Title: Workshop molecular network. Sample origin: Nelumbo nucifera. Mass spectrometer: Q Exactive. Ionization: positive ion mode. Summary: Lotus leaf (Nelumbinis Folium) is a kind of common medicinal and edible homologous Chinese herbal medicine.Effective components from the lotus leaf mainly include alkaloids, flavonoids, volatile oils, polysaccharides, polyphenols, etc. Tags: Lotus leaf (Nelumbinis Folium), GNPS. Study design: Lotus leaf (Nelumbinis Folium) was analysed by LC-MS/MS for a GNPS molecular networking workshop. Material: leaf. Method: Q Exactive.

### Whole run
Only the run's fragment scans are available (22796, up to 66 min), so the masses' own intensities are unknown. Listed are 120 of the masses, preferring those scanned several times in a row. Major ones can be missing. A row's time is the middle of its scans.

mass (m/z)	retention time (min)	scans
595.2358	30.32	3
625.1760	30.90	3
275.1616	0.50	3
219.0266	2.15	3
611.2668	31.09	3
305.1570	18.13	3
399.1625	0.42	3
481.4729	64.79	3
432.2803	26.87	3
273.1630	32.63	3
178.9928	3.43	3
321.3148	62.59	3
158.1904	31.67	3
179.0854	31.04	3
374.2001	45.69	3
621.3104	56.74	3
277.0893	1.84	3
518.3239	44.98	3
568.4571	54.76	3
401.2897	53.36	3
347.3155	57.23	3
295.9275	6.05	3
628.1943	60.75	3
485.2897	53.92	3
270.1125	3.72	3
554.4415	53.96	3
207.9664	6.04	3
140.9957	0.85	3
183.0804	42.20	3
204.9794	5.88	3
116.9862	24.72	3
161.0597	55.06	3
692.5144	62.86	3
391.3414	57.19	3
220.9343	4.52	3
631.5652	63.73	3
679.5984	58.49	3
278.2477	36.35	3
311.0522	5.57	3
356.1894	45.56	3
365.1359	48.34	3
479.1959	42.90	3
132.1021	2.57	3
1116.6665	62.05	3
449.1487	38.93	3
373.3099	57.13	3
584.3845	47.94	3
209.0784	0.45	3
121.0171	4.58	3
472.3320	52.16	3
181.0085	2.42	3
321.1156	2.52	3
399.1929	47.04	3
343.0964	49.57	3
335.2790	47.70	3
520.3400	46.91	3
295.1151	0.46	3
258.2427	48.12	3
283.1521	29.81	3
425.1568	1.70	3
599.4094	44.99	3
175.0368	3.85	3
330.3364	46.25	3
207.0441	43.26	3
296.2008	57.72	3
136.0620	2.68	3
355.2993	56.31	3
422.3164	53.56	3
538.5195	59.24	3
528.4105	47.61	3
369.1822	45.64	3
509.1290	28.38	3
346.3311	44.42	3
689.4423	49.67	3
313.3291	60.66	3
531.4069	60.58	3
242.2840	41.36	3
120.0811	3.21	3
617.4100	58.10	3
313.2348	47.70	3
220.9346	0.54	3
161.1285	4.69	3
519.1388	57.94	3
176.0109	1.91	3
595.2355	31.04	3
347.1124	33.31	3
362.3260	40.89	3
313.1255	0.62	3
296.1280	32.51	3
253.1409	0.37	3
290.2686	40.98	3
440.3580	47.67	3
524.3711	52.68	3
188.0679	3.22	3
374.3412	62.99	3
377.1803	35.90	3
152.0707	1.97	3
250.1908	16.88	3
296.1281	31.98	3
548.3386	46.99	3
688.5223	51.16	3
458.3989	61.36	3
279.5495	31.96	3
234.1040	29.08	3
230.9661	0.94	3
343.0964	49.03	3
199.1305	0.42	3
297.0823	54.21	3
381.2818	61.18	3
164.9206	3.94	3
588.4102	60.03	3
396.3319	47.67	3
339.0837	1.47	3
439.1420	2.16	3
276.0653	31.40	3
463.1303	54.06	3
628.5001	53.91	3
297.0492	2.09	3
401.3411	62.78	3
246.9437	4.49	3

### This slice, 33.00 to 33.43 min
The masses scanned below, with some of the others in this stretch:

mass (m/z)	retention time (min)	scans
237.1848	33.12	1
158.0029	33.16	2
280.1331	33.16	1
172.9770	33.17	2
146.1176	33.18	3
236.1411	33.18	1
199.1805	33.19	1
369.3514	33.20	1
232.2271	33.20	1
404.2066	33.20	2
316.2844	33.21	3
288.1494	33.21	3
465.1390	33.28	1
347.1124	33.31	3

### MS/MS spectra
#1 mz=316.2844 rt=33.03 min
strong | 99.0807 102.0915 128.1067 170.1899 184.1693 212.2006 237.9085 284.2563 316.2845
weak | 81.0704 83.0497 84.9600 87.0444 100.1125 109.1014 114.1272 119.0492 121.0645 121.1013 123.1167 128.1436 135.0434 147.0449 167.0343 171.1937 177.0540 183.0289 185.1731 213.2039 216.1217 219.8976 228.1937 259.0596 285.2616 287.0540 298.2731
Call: Ion formula C18H38NO3+; adduct and structure open.
Assigned peaks: 316.2845 C18H38NO3+ precursor; 212.2006 C13H26NO+; 184.1693 C11H22NO+; 170.1899 C11H24N+; 128.1436 C8H18N+; 128.1067 C7H14NO+; 123.1167 C9H15+; 121.1013 C9H13+; 121.0645 C8H9O+; 114.1272 C7H16N+; 109.1014 C8H13+; 102.0915 C5H12NO+; 100.1125 C6H14N+; 99.0807 C6H11O+; 87.0444 C4H7O2+; 83.0497 C5H7O+; 81.0704 C6H9+

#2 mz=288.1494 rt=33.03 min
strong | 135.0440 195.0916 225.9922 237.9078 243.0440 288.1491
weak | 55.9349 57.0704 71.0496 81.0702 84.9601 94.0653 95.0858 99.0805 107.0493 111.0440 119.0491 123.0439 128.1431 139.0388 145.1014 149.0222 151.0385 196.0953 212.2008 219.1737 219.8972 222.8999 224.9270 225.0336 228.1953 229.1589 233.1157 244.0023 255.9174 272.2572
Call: [M+H]+ of C19H17N3; best candidate, uncertain: C.I. Basic Red 9, N=C1C=CC(=C(c2ccc(N)cc2)c2ccc(N)cc2)C=C1.

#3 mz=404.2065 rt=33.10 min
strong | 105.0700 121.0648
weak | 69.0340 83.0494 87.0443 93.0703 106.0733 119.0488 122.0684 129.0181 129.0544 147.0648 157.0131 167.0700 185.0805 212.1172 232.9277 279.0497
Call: Likely formula C22H26O6 ([M+NH4]+, ion C22H30NO6+).
Possible structures for C22H26O6 [M+NH4]+ (probability): 47% Cc1ccc(C2OC3COC(c4ccc(C)cc4)OC3C(C(O)CO)O2)cc1; 9% Cc1ccc(C2OCC(C(O)C(O)C3COC(c4ccc(C)cc4)O3)O2)cc1; 4% Cc1ccccc1C1OC2COC(c3ccccc3C)OC2C(C(O)CO)O1; 3% Cc1ccc(C2OCC(C3OC(c4ccc(C)cc4)OC3C(O)CO)O2)cc1; 37% none of these
Assigned peaks: 185.0805 C9H13O4+; 167.0700 C9H11O3+; 157.0131 C6H5O5+; 147.0648 C6H11O4+; 129.0544 C6H9O3+; 129.0181 C5H5O4+; 121.0648 C8H9O+; 119.0488 C8H7O+; 105.0700 C8H9+; 93.0703 C7H9+; 87.0443 C4H7O2+; 83.0494 C5H7O+; 69.0340 C4H5O+

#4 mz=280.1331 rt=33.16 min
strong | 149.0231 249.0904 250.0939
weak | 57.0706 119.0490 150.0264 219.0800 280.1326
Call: Ion formula C18H18NO2+; adduct and structure open.
Assigned peaks: 280.1326 C18H18NO2+ precursor; 249.0904 C17H13O2+ (loss of CH5N); 219.0800 C16H11O+ (loss of C2H7NO); 119.0490 C8H7O+; 57.0706 C4H9+

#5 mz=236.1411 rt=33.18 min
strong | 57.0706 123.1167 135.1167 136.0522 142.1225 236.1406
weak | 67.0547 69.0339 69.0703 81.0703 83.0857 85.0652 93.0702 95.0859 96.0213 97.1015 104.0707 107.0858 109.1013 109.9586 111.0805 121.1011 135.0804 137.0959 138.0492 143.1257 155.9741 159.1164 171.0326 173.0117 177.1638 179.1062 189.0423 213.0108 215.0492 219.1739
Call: Fragments with one fitting formula: 142.1225 C8H16NO+, 137.0959 C9H13O+, 135.1167 C10H15+, 135.0804 C9H11O+, 123.1167 C9H15+, 121.1011 C9H13+, 111.0805 C7H11O+, 109.1013 C8H13+, 107.0858 C8H11+, 104.0707 C4H10NO2+, 97.1015 C7H13+, 95.0859 C7H11+, 93.0702 C7H9+, 85.0652 C5H9O+, 83.0857 C6H11+, 81.0703 C6H9+, 69.0703 C5H9+, 69.0339 C4H5O+, 67.0547 C5H7+.

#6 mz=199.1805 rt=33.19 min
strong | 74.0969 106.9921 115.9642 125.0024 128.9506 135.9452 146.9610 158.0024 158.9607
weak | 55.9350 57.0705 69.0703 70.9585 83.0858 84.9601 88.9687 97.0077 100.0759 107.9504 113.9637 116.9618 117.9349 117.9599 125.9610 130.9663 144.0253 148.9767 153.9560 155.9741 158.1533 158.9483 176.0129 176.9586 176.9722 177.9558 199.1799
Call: Tentative composition C11H23N2O+. The call may need more than this one scan. Some main peaks are unassigned, so the spectrum may be mixed.

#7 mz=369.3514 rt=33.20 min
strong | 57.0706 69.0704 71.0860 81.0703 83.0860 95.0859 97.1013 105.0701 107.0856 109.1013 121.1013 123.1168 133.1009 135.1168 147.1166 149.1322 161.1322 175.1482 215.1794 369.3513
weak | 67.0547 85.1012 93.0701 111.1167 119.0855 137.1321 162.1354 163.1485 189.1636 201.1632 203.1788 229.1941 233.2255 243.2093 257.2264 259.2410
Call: Ion formula C27H45+; adduct and structure open.
Assigned peaks: 369.3513 C27H45+ precursor; 257.2264 C19H29+; 215.1794 C16H23+; 203.1788 C15H23+; 201.1632 C15H21+; 189.1636 C14H21+; 175.1482 C13H19+; 163.1485 C12H19+; 161.1322 C12H17+; 149.1322 C11H17+; 147.1166 C11H15+; 137.1321 C10H17+; 135.1168 C10H15+; 133.1009 C10H13+; 123.1168 C9H15+; 121.1013 C9H13+; 119.0855 C9H11+; 111.1167 C8H15+; 109.1013 C8H13+; 107.0856 C8H11+; 105.0701 C8H9+; 97.1013 C7H13+; 95.0859 C7H11+; 93.0701 C7H9+; 85.1012 C6H13+; 83.0860 C6H11+; 81.0703 C6H9+; 71.0860 C5H11+; 69.0704 C5H9+; 67.0547 C5H7+; 57.0706 C4H9+

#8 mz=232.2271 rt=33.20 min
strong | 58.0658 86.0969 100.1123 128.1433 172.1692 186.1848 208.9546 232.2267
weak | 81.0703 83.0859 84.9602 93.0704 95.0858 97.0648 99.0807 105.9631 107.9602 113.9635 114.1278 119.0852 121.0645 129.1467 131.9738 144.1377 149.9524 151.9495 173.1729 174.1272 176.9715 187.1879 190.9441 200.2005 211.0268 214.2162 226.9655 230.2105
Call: Tentative composition C13H30NO2+.
Assigned peaks: 232.2267 C13H30NO2+ precursor; 214.2162 C13H28NO+ (loss of H2O); 200.2005 C12H26NO+ (loss of CH4O); 186.1848 C11H24NO+ (loss of C2H6O); 172.1692 C10H22NO+ (loss of C3H8O); 144.1377 C8H18NO+ (loss of C5H12O); 128.1433 C8H18N+; 114.1278 C7H16N+; 100.1123 C6H14N+; 99.0807 C6H11O+; 97.0648 C6H9O+; 95.0858 C7H11+; 93.0704 C7H9+; 86.0969 C5H12N+; 83.0859 C6H11+; 81.0703 C6H9+; 58.0658 C3H8N+

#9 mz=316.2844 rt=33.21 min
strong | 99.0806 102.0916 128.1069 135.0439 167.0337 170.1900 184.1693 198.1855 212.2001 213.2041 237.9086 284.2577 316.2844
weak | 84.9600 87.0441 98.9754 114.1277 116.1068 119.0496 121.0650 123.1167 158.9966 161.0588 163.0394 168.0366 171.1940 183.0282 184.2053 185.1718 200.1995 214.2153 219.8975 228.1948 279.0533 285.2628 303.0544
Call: Ion formula C18H38NO3+; adduct and structure open.
Assigned peaks: 316.2844 C18H38NO3+ precursor; 284.2577 C17H34NO2+ (loss of CH4O); 198.1855 C12H24NO+; 184.2053 C12H26N+; 184.1693 C11H22NO+; 170.1900 C11H24N+; 128.1069 C7H14NO+; 123.1167 C9H15+; 121.0650 C8H9O+; 116.1068 C6H14NO+; 114.1277 C7H16N+; 102.0916 C5H12NO+; 99.0806 C6H11O+; 87.0441 C4H7O2+

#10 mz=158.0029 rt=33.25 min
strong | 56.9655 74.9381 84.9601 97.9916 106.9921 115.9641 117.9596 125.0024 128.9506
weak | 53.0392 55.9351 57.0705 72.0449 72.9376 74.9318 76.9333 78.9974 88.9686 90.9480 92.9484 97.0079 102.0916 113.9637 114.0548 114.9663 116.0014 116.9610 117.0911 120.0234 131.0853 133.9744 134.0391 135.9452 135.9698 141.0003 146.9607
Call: Likely inorganic or metal-containing ion.

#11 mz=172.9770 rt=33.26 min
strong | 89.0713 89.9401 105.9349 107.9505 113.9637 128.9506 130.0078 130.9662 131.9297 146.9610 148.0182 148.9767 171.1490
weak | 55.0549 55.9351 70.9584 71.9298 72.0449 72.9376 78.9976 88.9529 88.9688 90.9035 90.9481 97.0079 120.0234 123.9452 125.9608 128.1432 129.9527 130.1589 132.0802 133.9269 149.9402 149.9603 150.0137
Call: Likely inorganic or metal-containing ion.

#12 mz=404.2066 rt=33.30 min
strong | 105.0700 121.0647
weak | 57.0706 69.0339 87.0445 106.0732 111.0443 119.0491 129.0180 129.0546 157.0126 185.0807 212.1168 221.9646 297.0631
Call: Likely formula C22H26O6 ([M+NH4]+, ion C22H30NO6+).
Possible structures for C22H26O6 [M+NH4]+ (probability): 47% Cc1ccc(C2OC3COC(c4ccc(C)cc4)OC3C(C(O)CO)O2)cc1; 9% Cc1ccc(C2OCC(C(O)C(O)C3COC(c4ccc(C)cc4)O3)O2)cc1; 4% Cc1ccccc1C1OC2COC(c3ccccc3C)OC2C(C(O)CO)O1; 3% Cc1ccc(C2OCC(C3OC(c4ccc(C)cc4)OC3C(O)CO)O2)cc1; 37% none of these
Assigned peaks: 185.0807 C9H13O4+; 157.0126 C6H5O5+; 129.0546 C6H9O3+; 129.0180 C5H5O4+; 121.0647 C8H9O+; 119.0491 C8H7O+; 111.0443 C6H7O2+; 105.0700 C8H9+; 87.0445 C4H7O2+; 69.0339 C4H5O+; 57.0706 C4H9+

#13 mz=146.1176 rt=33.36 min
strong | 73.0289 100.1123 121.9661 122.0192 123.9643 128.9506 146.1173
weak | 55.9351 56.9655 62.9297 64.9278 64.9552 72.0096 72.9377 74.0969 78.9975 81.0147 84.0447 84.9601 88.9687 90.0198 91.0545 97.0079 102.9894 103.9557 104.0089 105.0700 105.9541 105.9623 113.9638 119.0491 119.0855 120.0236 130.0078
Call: Tentative composition C7H16NO2+. Some main peaks are unassigned, so the spectrum may be mixed.

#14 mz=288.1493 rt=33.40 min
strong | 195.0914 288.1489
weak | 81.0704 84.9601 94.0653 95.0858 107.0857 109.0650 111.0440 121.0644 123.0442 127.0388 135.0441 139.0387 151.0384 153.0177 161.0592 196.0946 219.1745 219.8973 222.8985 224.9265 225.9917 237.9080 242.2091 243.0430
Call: Likely formula C19H17N3 ([M+H]+, ion C19H18N3+).
Possible structures for C19H17N3 [M+H]+ (probability): 9% C.I. Basic Red 9, N=C1C=CC(=C(c2ccc(N)cc2)c2ccc(N)cc2)C=C1; 9% Triphenylguanidine, c1ccc(N=C(Nc2ccccc2)Nc2ccccc2)cc1; 4% N=C1C=CC(=C(c2cccc(N)c2)c2cccc(N)c2)C=C1; 78% none of these
Assigned peaks: 288.1489 C19H18N3+ precursor; 195.0914 C13H11N2+ (loss of C6H7N); 107.0857 C8H11+; 95.0858 C7H11+; 94.0653 C6H8N+; 81.0704 C6H9+

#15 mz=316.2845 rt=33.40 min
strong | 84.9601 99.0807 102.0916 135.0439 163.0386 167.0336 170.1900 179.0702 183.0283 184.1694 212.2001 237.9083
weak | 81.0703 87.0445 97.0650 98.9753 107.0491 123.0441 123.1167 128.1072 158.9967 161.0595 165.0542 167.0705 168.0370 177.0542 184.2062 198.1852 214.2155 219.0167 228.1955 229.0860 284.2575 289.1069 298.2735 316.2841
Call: Ion formula C18H38NO3+; adduct and structure open.

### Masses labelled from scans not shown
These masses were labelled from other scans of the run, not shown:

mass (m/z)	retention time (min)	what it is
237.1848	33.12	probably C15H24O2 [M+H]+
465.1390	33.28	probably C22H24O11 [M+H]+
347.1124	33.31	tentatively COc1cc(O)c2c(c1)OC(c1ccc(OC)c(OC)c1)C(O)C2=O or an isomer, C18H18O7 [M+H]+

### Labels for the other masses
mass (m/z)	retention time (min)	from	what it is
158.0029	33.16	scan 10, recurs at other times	probably an inorganic or metal-containing ion (perhaps background, or a peak's tail)
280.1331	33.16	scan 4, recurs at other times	C18H18NO2+ (perhaps background, or a peak's tail)
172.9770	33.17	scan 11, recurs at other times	probably an inorganic or metal-containing ion (perhaps background, or a peak's tail)
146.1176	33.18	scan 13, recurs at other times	tentatively C7H16NO2+ (the spectrum may be mixed) (perhaps background, or a peak's tail)
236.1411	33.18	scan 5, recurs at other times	not assigned (perhaps background, or a peak's tail)
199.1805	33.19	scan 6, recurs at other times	tentatively C11H23N2O+ (the spectrum may be mixed) (perhaps background, or a peak's tail)
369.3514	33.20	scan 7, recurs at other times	C27H45+ (perhaps background, or a peak's tail)
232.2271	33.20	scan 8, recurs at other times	tentatively C13H30NO2+ (perhaps background, or a peak's tail)
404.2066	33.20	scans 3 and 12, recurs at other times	probably C22H26O6 [M+NH4]+ (perhaps background, or a peak's tail)
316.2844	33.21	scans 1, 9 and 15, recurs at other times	C18H38NO3+ (perhaps background, or a peak's tail)
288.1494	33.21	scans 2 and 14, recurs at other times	tentatively C.I. Basic Red 9, C19H17N3 [M+H]+, usually a lab contaminant (perhaps background, or a peak's tail)